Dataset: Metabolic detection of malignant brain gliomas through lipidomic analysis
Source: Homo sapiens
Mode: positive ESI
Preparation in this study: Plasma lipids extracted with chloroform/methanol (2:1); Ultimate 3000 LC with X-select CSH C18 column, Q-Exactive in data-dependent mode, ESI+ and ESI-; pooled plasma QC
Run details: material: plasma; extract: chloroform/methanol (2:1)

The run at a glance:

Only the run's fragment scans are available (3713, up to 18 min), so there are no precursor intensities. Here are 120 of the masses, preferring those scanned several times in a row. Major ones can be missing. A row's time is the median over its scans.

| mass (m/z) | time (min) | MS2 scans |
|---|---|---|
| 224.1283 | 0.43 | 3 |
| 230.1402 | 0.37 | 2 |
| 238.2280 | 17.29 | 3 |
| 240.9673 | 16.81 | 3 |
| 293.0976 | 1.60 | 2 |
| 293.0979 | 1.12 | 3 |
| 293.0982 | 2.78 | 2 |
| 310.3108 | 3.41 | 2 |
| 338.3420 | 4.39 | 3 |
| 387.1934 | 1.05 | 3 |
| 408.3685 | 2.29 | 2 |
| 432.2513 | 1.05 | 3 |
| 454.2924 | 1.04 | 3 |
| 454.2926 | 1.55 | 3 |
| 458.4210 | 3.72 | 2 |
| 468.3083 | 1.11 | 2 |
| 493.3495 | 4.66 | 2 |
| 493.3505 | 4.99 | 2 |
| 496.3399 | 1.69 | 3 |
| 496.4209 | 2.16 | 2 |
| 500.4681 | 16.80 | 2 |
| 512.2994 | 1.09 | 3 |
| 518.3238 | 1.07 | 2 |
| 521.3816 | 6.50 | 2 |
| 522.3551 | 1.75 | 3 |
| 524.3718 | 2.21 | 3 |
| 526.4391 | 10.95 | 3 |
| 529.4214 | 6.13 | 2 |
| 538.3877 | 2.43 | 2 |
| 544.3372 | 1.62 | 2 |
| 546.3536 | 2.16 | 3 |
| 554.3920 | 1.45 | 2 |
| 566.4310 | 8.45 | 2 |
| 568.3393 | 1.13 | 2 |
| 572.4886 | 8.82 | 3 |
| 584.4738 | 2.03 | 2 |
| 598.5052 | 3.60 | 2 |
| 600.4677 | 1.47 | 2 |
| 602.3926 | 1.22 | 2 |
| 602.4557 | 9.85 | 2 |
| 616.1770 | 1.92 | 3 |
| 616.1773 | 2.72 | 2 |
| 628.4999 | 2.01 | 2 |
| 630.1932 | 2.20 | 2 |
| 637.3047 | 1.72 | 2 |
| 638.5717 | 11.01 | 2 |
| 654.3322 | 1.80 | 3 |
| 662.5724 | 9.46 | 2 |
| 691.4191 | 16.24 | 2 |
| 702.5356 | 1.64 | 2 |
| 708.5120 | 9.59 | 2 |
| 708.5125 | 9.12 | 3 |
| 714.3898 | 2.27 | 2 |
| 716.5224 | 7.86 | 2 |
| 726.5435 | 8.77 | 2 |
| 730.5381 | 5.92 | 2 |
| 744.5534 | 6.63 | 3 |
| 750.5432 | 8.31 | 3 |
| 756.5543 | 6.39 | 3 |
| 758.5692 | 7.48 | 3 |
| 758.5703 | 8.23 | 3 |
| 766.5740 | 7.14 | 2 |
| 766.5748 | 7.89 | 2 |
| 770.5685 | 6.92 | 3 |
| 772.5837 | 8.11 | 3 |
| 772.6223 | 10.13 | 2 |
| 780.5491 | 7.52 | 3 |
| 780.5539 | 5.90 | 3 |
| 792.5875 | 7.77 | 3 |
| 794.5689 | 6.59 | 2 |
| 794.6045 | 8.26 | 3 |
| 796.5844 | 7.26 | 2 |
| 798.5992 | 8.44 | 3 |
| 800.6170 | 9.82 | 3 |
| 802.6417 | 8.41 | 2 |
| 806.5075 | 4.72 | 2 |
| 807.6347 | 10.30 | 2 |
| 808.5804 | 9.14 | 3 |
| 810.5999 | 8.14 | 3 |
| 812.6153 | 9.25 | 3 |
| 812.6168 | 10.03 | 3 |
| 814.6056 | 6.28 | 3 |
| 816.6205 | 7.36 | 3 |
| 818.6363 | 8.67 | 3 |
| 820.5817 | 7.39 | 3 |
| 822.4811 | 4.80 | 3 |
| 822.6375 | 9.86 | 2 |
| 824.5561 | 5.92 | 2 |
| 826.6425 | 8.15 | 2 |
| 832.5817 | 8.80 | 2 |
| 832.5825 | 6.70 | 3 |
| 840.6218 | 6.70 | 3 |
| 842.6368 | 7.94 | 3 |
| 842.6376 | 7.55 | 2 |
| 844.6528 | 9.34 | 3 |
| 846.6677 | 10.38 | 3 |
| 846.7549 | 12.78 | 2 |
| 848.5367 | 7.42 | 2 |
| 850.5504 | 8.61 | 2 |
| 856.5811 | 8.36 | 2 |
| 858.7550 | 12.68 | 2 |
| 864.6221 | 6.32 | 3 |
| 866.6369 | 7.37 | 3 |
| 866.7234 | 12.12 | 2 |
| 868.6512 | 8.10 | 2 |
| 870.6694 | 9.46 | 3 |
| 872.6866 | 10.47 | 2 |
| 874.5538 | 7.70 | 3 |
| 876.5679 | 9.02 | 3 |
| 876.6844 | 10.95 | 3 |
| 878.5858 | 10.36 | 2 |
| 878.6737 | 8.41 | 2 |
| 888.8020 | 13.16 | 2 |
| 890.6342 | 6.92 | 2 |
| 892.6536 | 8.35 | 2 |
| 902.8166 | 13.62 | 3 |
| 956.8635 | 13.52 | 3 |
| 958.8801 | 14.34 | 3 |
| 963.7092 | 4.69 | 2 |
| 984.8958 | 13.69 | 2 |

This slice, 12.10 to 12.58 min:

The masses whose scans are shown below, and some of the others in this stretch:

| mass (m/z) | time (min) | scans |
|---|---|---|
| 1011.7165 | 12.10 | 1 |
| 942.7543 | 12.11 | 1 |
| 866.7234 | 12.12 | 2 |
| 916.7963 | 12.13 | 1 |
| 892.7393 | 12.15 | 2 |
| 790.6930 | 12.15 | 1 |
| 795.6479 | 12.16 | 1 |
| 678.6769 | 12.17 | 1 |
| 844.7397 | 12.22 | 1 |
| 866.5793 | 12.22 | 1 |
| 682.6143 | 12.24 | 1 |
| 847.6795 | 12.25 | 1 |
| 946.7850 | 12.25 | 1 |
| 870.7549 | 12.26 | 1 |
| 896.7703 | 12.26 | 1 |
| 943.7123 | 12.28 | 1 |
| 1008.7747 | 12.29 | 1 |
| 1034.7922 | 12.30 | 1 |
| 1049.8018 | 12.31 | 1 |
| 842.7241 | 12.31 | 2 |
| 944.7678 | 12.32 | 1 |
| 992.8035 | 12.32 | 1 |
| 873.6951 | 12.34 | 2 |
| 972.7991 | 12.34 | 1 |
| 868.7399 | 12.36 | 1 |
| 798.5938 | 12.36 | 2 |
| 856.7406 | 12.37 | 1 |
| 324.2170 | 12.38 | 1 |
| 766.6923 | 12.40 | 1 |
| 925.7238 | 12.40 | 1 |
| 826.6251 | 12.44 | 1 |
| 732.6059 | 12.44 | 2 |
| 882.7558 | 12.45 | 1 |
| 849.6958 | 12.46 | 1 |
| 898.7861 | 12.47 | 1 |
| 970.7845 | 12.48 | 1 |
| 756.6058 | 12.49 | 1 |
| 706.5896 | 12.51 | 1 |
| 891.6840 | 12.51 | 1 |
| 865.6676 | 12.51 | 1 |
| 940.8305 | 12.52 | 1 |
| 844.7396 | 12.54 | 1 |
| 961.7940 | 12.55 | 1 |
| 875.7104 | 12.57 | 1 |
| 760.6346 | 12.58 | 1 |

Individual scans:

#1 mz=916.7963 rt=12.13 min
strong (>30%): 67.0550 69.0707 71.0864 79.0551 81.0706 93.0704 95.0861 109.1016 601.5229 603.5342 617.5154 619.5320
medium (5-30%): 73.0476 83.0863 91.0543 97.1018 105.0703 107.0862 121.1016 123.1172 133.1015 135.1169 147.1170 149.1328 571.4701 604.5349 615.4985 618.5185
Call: Tentative composition C57H106NO7+.
Annotated peaks: 619.5320: C39H71O5+ | 617.5154: C39H69O5+ | 615.4985: C39H67O5+ | 603.5342: C39H71O4+ | 601.5229: C39H69O4+ | 149.1328: C11H17+ | 147.1170: C11H15+ | 135.1169: C10H15+ | 133.1015: C10H13+ | 123.1172: C9H15+ | 121.1016: C9H13+ | 109.1016: C8H13+ | 107.0862: C8H11+ | 105.0703: C8H9+ | 97.1018: C7H13+ | 95.0861: C7H11+ | 93.0704: C7H9+ | 91.0543: C7H7+ | 83.0863: C6H11+ | 81.0706: C6H9+ | 79.0551: C6H7+ | 71.0864: C5H11+ | 69.0707: C5H9+ | 67.0550: C5H7+

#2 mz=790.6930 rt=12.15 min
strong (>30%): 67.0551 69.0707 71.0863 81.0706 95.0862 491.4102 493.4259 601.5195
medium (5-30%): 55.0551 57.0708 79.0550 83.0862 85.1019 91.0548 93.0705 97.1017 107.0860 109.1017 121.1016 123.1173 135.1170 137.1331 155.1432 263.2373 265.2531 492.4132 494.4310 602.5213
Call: Lipid: TG 46:3 (C49H88O6, [M+NH4]+).
Annotated peaks: 601.5195: C39H69O4+ | 493.4259: C31H57O4+ | 491.4102: C31H55O4+ | 265.2531: C18H33O+ | 263.2373: C18H31O+ | 155.1432: C10H19O+ | 137.1331: C10H17+ | 135.1170: C10H15+ | 123.1173: C9H15+ | 121.1016: C9H13+ | 109.1017: C8H13+ | 107.0860: C8H11+ | 97.1017: C7H13+ | 95.0862: C7H11+ | 93.0705: C7H9+ | 91.0548: C7H7+ | 85.1019: C6H13+ | 83.0862: C6H11+ | 81.0706: C6H9+ | 79.0550: C6H7+ | 71.0863: C5H11+ | 69.0707: C5H9+ | 67.0551: C5H7+ | 57.0708: C4H9+ | 55.0551: C4H7+

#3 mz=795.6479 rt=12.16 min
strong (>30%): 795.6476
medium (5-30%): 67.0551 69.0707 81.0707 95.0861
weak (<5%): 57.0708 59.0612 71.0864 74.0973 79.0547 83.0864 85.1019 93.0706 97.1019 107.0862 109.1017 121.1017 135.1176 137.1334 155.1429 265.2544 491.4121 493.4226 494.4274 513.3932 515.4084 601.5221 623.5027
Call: Comes out with scan 2, and the two masses fit one molecule, C49H88O6, as [M+NH4]+ there and [M+Na]+ here. So this ion is probably C49H88NaO6+.
Annotated peaks: 795.6476: precursor | 623.5027: C39H68NaO4+ | 515.4084: C31H56NaO4+ | 493.4226: C29H58NaO4+ | 491.4121: C31H55O4+ | 265.2544: C18H33O+ | 155.1429: C10H19O+ | 137.1334: C10H17+ | 135.1176: C10H15+ | 121.1017: C9H13+ | 109.1017: C8H13+ | 107.0862: C8H11+ | 97.1019: C7H13+ | 95.0861: C7H11+ | 93.0706: C7H9+ | 85.1019: C6H13+ | 83.0864: C6H11+ | 81.0707: C6H9+ | 79.0547: C6H7+ | 71.0864: C5H11+ | 69.0707: C5H9+ | 67.0551: C5H7+ | 57.0708: C4H9+

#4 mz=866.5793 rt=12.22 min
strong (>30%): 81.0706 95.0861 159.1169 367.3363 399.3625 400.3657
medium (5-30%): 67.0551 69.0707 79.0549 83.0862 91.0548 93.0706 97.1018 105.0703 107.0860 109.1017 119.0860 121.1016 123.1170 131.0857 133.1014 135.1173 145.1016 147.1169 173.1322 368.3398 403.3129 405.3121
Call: By mass alone: 159.1169 C12H15+, 147.1169 C11H15+, 145.1016 C11H13+, 135.1173 C10H15+, 133.1014 C10H13+, 131.0857 C10H11+, 123.1170 C9H15+, 121.1016 C9H13+, 119.0860 C9H11+, 109.1017 C8H13+, 107.0860 C8H11+, 105.0703 C8H9+, 97.1018 C7H13+, 95.0861 C7H11+, 93.0706 C7H9+, 91.0548 C7H7+, 83.0862 C6H11+, 81.0706 C6H9+, 79.0549 C6H7+, 69.0707 C5H9+, 67.0551 C5H7+. No confident formula. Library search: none.

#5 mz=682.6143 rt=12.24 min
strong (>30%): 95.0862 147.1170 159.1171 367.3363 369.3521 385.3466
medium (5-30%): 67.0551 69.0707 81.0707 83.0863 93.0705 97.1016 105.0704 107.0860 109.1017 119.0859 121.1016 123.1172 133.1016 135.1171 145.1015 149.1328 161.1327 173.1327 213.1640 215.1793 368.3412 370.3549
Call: Ion C45H80NO3+, likely [M+NH4]+ of C45H76O3; structure open. A better scan would help confirm this.
Annotated peaks: 385.3466: C27H45O+ | 369.3521: C27H45+ | 367.3363: C27H43+ | 215.1793: C16H23+ | 213.1640: C16H21+ | 173.1327: C13H17+ | 161.1327: C12H17+ | 159.1171: C12H15+ | 149.1328: C11H17+ | 147.1170: C11H15+ | 145.1015: C11H13+ | 135.1171: C10H15+ | 133.1016: C10H13+ | 123.1172: C9H15+ | 121.1016: C9H13+ | 119.0859: C9H11+ | 109.1017: C8H13+ | 107.0860: C8H11+ | 105.0704: C8H9+ | 97.1016: C7H13+ | 95.0862: C7H11+ | 93.0705: C7H9+ | 83.0863: C6H11+ | 81.0707: C6H9+ | 69.0707: C5H9+ | 67.0551: C5H7+

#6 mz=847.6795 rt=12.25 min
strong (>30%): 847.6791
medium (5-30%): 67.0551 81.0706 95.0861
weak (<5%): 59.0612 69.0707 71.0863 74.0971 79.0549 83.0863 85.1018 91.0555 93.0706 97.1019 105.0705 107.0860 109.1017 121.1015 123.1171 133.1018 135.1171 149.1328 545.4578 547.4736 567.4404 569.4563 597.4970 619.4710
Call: Tentative composition C53H92NaO6+.
Annotated peaks: 847.6791: precursor | 619.4710: C39H64NaO4+ | 149.1328: C11H17+ | 135.1171: C10H15+ | 133.1018: C10H13+ | 123.1171: C9H15+ | 121.1015: C9H13+ | 109.1017: C8H13+ | 107.0860: C8H11+ | 105.0705: C8H9+ | 97.1019: C7H13+ | 95.0861: C7H11+ | 93.0706: C7H9+ | 91.0555: C7H7+ | 85.1018: C6H13+ | 83.0863: C6H11+ | 81.0706: C6H9+ | 79.0549: C6H7+ | 71.0863: C5H11+ | 69.0707: C5H9+ | 67.0551: C5H7+

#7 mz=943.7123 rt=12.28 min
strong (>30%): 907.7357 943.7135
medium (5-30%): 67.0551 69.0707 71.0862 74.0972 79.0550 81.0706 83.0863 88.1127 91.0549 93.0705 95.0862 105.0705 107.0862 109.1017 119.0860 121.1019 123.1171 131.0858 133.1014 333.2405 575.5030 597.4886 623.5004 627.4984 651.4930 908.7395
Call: Tentative composition C59H100KO6+. This ion alone may not settle the call.
Annotated peaks: 943.7135: precursor | 651.4930: C44H68KO+ | 575.5030: C37H67O4+ | 133.1014: C10H13+ | 131.0858: C10H11+ | 123.1171: C9H15+ | 121.1019: C9H13+ | 119.0860: C9H11+ | 109.1017: C8H13+ | 107.0862: C8H11+ | 105.0705: C8H9+ | 95.0862: C7H11+ | 93.0705: C7H9+ | 91.0549: C7H7+ | 83.0863: C6H11+ | 81.0706: C6H9+ | 79.0550: C6H7+ | 71.0862: C5H11+ | 69.0707: C5H9+ | 67.0551: C5H7+

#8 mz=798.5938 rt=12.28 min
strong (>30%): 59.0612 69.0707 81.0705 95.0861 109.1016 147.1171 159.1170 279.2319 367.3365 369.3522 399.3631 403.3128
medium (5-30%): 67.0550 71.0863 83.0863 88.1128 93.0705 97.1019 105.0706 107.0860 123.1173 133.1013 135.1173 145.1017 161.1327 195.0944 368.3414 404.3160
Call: By mass alone: 161.1327 C12H17+, 159.1170 C12H15+, 147.1171 C11H15+, 145.1017 C11H13+, 135.1173 C10H15+, 133.1013 C10H13+, 123.1173 C9H15+, 109.1016 C8H13+, 107.0860 C8H11+, 105.0706 C8H9+, 97.1019 C7H13+, 95.0861 C7H11+, 93.0705 C7H9+, 88.1128 C5H14N+, 83.0863 C6H11+, 81.0705 C6H9+, 71.0863 C5H11+, 69.0707 C5H9+, 67.0550 C5H7+, 59.0612 C2H7N2+. No confident formula. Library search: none.

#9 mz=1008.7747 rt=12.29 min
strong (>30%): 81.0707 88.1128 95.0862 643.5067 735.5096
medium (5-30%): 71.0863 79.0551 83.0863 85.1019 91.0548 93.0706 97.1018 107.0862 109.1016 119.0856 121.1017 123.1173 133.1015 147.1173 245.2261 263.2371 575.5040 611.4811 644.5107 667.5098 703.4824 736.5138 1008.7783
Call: By mass alone: 147.1173 C11H15+, 133.1015 C10H13+, 123.1173 C9H15+, 121.1017 C9H13+, 119.0856 C9H11+, 109.1016 C8H13+, 107.0862 C8H11+, 97.1018 C7H13+, 95.0862 C7H11+, 93.0706 C7H9+, 91.0548 C7H7+, 88.1128 C5H14N+, 85.1019 C6H13+, 83.0863 C6H11+, 81.0707 C6H9+, 79.0551 C6H7+, 71.0863 C5H11+. No confident formula. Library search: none.

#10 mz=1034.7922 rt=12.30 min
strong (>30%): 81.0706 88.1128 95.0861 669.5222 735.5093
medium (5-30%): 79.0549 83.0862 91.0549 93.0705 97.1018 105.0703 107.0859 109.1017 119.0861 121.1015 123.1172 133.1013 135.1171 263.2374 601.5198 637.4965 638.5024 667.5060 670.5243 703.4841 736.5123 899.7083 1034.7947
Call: By mass alone: 135.1171 C10H15+, 133.1013 C10H13+, 123.1172 C9H15+, 121.1015 C9H13+, 119.0861 C9H11+, 109.1017 C8H13+, 107.0859 C8H11+, 105.0703 C8H9+, 97.1018 C7H13+, 95.0861 C7H11+, 93.0705 C7H9+, 91.0549 C7H7+, 88.1128 C5H14N+, 83.0862 C6H11+, 81.0706 C6H9+, 79.0549 C6H7+. No confident formula. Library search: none.

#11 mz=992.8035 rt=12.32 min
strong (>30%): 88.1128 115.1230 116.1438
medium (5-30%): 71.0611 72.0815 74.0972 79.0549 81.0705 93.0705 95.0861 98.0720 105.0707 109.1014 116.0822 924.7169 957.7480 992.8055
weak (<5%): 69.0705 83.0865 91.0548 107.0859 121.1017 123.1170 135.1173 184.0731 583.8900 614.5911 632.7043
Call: By mass alone: 116.1438 C7H18N+, 116.0822 C4H10N3O+, 115.1230 C6H15N2+, 109.1014 C8H13+, 105.0707 C8H9+, 95.0861 C7H11+, 93.0705 C7H9+, 88.1128 C5H14N+, 81.0705 C6H9+, 79.0549 C6H7+, 74.0972 C4H12N+, 72.0815 C4H10N+, 71.0611 C3H7N2+. No confident formula. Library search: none.

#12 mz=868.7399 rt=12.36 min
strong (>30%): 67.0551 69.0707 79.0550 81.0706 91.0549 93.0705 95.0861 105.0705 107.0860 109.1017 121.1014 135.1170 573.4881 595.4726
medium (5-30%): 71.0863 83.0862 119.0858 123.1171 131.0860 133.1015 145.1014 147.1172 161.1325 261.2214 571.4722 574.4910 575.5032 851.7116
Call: Lipid: TG 52:6 (C55H94O6, [M+NH4]+).
Annotated peaks: 851.7116: C55H95O6+ (NH3 lost) | 595.4726: C39H63O4+ | 575.5032: C37H67O4+ | 573.4881: C37H65O4+ | 571.4722: C37H63O4+ | 261.2214: C18H29O+ | 161.1325: C12H17+ | 147.1172: C11H15+ | 145.1014: C11H13+ | 135.1170: C10H15+ | 133.1015: C10H13+ | 131.0860: C10H11+ | 123.1171: C9H15+ | 121.1014: C9H13+ | 119.0858: C9H11+ | 109.1017: C8H13+ | 107.0860: C8H11+ | 105.0705: C8H9+ | 95.0861: C7H11+ | 93.0705: C7H9+ | 91.0549: C7H7+ | 83.0862: C6H11+ | 81.0706: C6H9+ | 79.0550: C6H7+ | 71.0863: C5H11+ | 69.0707: C5H9+ | 67.0551: C5H7+

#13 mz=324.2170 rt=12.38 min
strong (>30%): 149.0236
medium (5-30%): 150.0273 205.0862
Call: [M+NH4]+ of C18H26O4; a weak lead is 2-O-(3-methylbutyl) 1-O-pentyl benzene-1,2-dicarboxylate, CCCCCOC(=O)c1ccccc1C(=O)OCCC(C)C or something close to it. Class: Benzene and substituted derivatives.
Annotated peaks: 149.0236: C8H5O3+

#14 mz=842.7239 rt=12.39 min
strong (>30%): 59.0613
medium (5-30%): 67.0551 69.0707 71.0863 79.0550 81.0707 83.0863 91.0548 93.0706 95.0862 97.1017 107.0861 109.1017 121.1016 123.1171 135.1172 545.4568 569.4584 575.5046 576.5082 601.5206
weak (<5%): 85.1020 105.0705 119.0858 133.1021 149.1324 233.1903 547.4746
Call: [M+NH4]+ of TG 50:5, C53H92O6 (rule-based lipid annotation).
Annotated peaks: 601.5206: C39H69O4+ | 575.5046: C37H67O4+ | 569.4584: C37H61O4+ | 547.4746: C35H63O4+ | 545.4568: C35H61O4+ | 233.1903: C16H25O+ | 149.1324: C11H17+ | 135.1172: C10H15+ | 133.1021: C10H13+ | 123.1171: C9H15+ | 121.1016: C9H13+ | 119.0858: C9H11+ | 109.1017: C8H13+ | 107.0861: C8H11+ | 105.0705: C8H9+ | 97.1017: C7H13+ | 95.0862: C7H11+ | 93.0706: C7H9+ | 91.0548: C7H7+ | 85.1020: C6H13+ | 83.0863: C6H11+ | 81.0707: C6H9+ | 79.0550: C6H7+ | 71.0863: C5H11+ | 69.0707: C5H9+ | 67.0551: C5H7+

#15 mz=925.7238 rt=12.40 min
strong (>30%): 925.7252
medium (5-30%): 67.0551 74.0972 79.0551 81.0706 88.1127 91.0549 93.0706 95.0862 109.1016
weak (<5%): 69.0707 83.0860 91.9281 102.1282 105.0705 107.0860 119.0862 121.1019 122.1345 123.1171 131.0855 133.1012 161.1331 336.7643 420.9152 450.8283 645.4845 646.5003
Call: Composition C59H98NaO6+; not identified further.
Annotated peaks: 925.7252: precursor | 161.1331: C12H17+ | 133.1012: C10H13+ | 131.0855: C10H11+ | 123.1171: C9H15+ | 121.1019: C9H13+ | 119.0862: C9H11+ | 109.1016: C8H13+ | 107.0860: C8H11+ | 105.0705: C8H9+ | 95.0862: C7H11+ | 93.0706: C7H9+ | 91.0549: C7H7+ | 83.0860: C6H11+ | 81.0706: C6H9+ | 79.0551: C6H7+ | 69.0707: C5H9+ | 67.0551: C5H7+

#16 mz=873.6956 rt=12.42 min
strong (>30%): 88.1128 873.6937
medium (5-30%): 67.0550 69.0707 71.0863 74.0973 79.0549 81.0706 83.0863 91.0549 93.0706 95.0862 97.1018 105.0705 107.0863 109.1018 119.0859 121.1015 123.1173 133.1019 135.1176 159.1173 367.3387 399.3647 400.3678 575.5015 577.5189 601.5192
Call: Appears at about the same time as scan 12, and the two masses fit one molecule, C55H94O6, as [M+NH4]+ there and [M+Na]+ here. The ion is then C55H94NaO6+.
Annotated peaks: 873.6937: precursor | 575.5015: C35H68NaO4+ | 399.3647: C28H47O+ | 367.3387: C27H43+ | 159.1173: C12H15+ | 135.1176: C10H15+ | 133.1019: C10H13+ | 123.1173: C9H15+ | 121.1015: C9H13+ | 119.0859: C9H11+ | 109.1018: C8H13+ | 107.0863: C8H11+ | 105.0705: C8H9+ | 97.1018: C7H13+ | 95.0862: C7H11+ | 93.0706: C7H9+ | 91.0549: C7H7+ | 83.0863: C6H11+ | 81.0706: C6H9+ | 79.0549: C6H7+ | 71.0863: C5H11+ | 69.0707: C5H9+ | 67.0550: C5H7+

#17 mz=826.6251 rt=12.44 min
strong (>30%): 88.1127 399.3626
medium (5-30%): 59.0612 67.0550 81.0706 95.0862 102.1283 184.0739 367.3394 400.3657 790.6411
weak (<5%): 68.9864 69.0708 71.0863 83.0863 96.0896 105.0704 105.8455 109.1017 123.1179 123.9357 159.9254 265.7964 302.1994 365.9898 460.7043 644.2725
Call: By mass alone: 102.1283 C6H16N+, 95.0862 C7H11+, 88.1127 C5H14N+, 81.0706 C6H9+, 67.0550 C5H7+, 59.0612 C2H7N2+. No confident formula. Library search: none.

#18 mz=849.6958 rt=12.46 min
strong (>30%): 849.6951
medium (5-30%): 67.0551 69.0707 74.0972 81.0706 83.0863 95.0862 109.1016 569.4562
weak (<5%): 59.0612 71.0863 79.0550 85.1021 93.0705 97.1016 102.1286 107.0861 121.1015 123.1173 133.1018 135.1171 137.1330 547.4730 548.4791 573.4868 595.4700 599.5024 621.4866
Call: Tentative composition C53H94NaO6+.
Annotated peaks: 849.6951: precursor | 621.4866: C39H66NaO4+ | 599.5024: C37H68NaO4+ | 595.4700: C37H64NaO4+ | 573.4868: C35H66NaO4+ | 137.1330: C10H17+ | 135.1171: C10H15+ | 133.1018: C10H13+ | 123.1173: C9H15+ | 121.1015: C9H13+ | 109.1016: C8H13+ | 107.0861: C8H11+ | 97.1016: C7H13+ | 95.0862: C7H11+ | 93.0705: C7H9+ | 85.1021: C6H13+ | 83.0863: C6H11+ | 81.0706: C6H9+ | 79.0550: C6H7+ | 71.0863: C5H11+ | 69.0707: C5H9+ | 67.0551: C5H7+

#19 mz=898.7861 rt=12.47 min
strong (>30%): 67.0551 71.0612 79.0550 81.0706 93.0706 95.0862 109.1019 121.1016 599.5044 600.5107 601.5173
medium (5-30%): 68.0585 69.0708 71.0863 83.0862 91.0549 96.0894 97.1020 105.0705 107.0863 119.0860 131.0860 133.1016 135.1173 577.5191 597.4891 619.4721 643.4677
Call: Lipid: TG 54:5 (C57H100O6, [M+NH4]+).
Annotated peaks: 600.5107: C39H68O4+• | 599.5044: C39H67O4+ | 597.4891: C39H65O4+ | 577.5191: C37H69O4+ | 135.1173: C10H15+ | 133.1016: C10H13+ | 131.0860: C10H11+ | 121.1016: C9H13+ | 119.0860: C9H11+ | 109.1019: C8H13+ | 107.0863: C8H11+ | 105.0705: C8H9+ | 97.1020: C7H13+ | 95.0862: C7H11+ | 93.0706: C7H9+ | 91.0549: C7H7+ | 83.0862: C6H11+ | 81.0706: C6H9+ | 79.0550: C6H7+ | 71.0863: C5H11+ | 69.0708: C5H9+ | 67.0551: C5H7+

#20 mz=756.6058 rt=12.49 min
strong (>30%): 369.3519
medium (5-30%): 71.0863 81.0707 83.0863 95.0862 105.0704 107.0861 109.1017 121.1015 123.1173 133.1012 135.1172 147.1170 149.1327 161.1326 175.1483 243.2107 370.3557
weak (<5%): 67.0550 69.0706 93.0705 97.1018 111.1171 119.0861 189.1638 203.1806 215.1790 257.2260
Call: By mass alone: 161.1326 C12H17+, 149.1327 C11H17+, 147.1170 C11H15+, 135.1172 C10H15+, 133.1012 C10H13+, 123.1173 C9H15+, 121.1015 C9H13+, 109.1017 C8H13+, 107.0861 C8H11+, 105.0704 C8H9+, 95.0862 C7H11+, 83.0863 C6H11+, 81.0707 C6H9+, 71.0863 C5H11+. No confident formula. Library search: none.

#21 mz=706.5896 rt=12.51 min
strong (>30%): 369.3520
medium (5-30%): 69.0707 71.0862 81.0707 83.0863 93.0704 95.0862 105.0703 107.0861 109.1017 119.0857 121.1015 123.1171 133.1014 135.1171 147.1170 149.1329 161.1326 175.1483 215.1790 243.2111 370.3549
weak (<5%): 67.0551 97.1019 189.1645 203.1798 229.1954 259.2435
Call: By mass alone: 161.1326 C12H17+, 149.1329 C11H17+, 147.1170 C11H15+, 135.1171 C10H15+, 133.1014 C10H13+, 123.1171 C9H15+, 121.1015 C9H13+, 119.0857 C9H11+, 109.1017 C8H13+, 107.0861 C8H11+, 105.0703 C8H9+, 95.0862 C7H11+, 93.0704 C7H9+, 83.0863 C6H11+, 81.0707 C6H9+, 71.0862 C5H11+, 69.0707 C5H9+. Ranked ion formulas (unconfirmed): C45H76N3O3+, score 0.08. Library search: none.

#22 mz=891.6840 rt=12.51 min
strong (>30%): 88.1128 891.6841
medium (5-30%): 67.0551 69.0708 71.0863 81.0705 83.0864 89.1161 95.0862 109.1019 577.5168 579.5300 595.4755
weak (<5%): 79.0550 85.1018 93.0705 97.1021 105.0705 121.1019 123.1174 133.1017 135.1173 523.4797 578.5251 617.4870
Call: Composition C55H96KO6+; not identified further. This ion alone may not settle the call.

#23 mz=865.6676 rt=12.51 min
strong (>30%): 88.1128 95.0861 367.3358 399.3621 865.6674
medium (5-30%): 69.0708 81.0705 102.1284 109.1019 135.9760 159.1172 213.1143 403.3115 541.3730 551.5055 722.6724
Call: Tentative composition C53H94KO6+. This ion alone may not settle the call.
Annotated peaks: 865.6674: precursor | 551.5055: C35H67O4+ | 399.3621: C28H47O+ | 367.3358: C27H43+ | 159.1172: C12H15+ | 109.1019: C8H13+ | 95.0861: C7H11+ | 81.0705: C6H9+ | 69.0708: C5H9+

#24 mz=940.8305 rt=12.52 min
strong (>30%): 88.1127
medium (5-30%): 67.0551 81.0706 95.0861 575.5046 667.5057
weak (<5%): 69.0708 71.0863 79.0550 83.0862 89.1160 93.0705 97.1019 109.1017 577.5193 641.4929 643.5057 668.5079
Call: Tentative composition C60H110NO6+.
Annotated peaks: 577.5193: C37H69O4+ | 575.5046: C37H67O4+ | 109.1017: C8H13+ | 95.0861: C7H11+ | 81.0706: C6H9+ | 67.0551: C5H7+

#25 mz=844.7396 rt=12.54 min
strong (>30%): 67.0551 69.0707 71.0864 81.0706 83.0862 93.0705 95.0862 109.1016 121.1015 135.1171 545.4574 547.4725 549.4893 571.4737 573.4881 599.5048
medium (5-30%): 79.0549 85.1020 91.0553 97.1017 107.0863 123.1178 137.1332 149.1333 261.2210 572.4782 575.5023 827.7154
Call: [M+NH4]+ of TG 50:4, C53H94O6 (rule-based lipid annotation).
Annotated peaks: 827.7154: C53H95O6+ (NH3 lost) | 599.5048: C39H67O4+ | 573.4881: C37H65O4+ | 571.4737: C37H63O4+ | 549.4893: C35H65O4+ | 547.4725: C35H63O4+ | 545.4574: C35H61O4+ | 261.2210: C18H29O+ | 149.1333: C11H17+ | 137.1332: C10H17+ | 135.1171: C10H15+ | 123.1178: C9H15+ | 121.1015: C9H13+ | 109.1016: C8H13+ | 107.0863: C8H11+ | 97.1017: C7H13+ | 95.0862: C7H11+ | 93.0705: C7H9+ | 91.0553: C7H7+ | 85.1020: C6H13+ | 83.0862: C6H11+ | 81.0706: C6H9+ | 79.0549: C6H7+ | 71.0864: C5H11+ | 69.0707: C5H9+ | 67.0551: C5H7+

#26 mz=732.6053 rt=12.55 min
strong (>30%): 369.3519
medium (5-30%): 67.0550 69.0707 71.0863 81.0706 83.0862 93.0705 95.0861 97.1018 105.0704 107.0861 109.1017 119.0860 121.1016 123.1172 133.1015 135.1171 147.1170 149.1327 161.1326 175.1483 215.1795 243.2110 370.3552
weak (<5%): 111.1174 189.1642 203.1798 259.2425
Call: By mass alone: 161.1326 C12H17+, 149.1327 C11H17+, 147.1170 C11H15+, 135.1171 C10H15+, 133.1015 C10H13+, 123.1172 C9H15+, 121.1016 C9H13+, 119.0860 C9H11+, 109.1017 C8H13+, 107.0861 C8H11+, 105.0704 C8H9+, 97.1018 C7H13+, 95.0861 C7H11+, 93.0705 C7H9+, 83.0862 C6H11+, 81.0706 C6H9+, 71.0863 C5H11+, 69.0707 C5H9+, 67.0550 C5H7+. No confident formula. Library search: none.

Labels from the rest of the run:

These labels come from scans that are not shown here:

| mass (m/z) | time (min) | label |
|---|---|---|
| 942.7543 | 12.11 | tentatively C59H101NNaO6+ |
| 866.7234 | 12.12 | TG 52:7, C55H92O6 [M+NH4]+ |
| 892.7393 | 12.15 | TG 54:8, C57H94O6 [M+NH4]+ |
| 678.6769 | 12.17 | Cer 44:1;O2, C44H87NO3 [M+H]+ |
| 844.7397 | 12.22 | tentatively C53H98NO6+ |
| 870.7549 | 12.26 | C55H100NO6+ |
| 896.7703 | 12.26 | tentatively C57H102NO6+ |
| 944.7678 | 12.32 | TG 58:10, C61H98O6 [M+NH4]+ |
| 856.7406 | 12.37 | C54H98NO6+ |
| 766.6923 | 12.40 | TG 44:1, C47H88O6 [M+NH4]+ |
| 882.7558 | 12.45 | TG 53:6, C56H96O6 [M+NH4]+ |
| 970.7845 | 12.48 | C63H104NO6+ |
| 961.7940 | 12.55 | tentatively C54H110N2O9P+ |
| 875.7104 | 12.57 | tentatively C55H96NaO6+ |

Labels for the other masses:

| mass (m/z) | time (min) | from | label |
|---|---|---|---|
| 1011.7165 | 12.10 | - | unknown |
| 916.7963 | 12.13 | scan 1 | tentatively C57H106NO7+ |
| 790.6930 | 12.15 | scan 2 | TG 46:3, C49H88O6 [M+NH4]+ |
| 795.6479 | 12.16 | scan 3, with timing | probably [M+Na]+ of the molecule that gives 790.6930 (TG 46:3) |
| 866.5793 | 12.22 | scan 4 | unknown |
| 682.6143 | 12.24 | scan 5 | probably C45H76O3 [M+NH4]+ |
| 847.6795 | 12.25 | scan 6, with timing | probably [M+Na]+ of the molecule that gives 842.7241 (TG 50:5) |
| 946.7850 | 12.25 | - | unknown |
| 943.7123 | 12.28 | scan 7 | tentatively C59H100KO6+ |
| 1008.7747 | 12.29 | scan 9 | unknown |
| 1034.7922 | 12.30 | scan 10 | unknown |
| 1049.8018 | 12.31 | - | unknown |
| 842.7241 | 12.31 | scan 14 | TG 50:5, C53H92O6 [M+NH4]+ |
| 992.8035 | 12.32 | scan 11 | unknown |
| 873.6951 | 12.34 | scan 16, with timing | probably [M+Na]+ of the molecule that gives 868.7399 (TG 52:6) |
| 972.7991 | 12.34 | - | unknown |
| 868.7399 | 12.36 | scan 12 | TG 52:6, C55H94O6 [M+NH4]+ |
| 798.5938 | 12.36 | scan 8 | unknown |
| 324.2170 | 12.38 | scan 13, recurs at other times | tentatively 2-O-(3-methylbutyl) 1-O-pentyl benzene-1,2-dicarboxylate or an isomer, C18H26O4 [M+NH4]+, usually a lab contaminant (perhaps background, or a peak's tail) |
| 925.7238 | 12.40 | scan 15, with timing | C59H98NaO6+, though it may just be [M+2Na-H]+ of the molecule that gives 898.7861 (TG 54:5) |
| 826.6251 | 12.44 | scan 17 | unknown |
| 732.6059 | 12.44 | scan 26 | unknown |
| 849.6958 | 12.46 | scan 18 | tentatively C53H94NaO6+ |
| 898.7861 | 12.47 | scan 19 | TG 54:5, C57H100O6 [M+NH4]+ |
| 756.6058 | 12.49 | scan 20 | unknown |
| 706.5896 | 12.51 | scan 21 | unknown |
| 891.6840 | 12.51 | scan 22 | probably C55H96KO6+ |
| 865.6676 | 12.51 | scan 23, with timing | probably [M+K]+ of the molecule that gives 844.7396 (TG 50:4) |
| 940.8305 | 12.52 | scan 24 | tentatively C60H110NO6+ |
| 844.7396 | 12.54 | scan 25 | TG 50:4, C53H94O6 [M+NH4]+ |
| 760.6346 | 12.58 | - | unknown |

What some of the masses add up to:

- At 12.15 min, 2 masses probably come from one molecule, TG 46:3 (C49H88O6): 790.6930 [M+NH4]+ and 795.6479 [M+Na]+.
- At 12.31 min, 2 masses probably come from one molecule, TG 50:5 (C53H92O6): 842.7241 [M+NH4]+ and 847.6795 [M+Na]+.
- At 12.36 min, 2 masses probably come from one molecule, TG 52:6 (C55H94O6): 868.7399 [M+NH4]+ and 873.6951 [M+Na]+.
- At 12.54 min, 2 masses probably come from one molecule, TG 50:4 (C53H94O6): 844.7396 [M+NH4]+ and 865.6676 [M+K]+.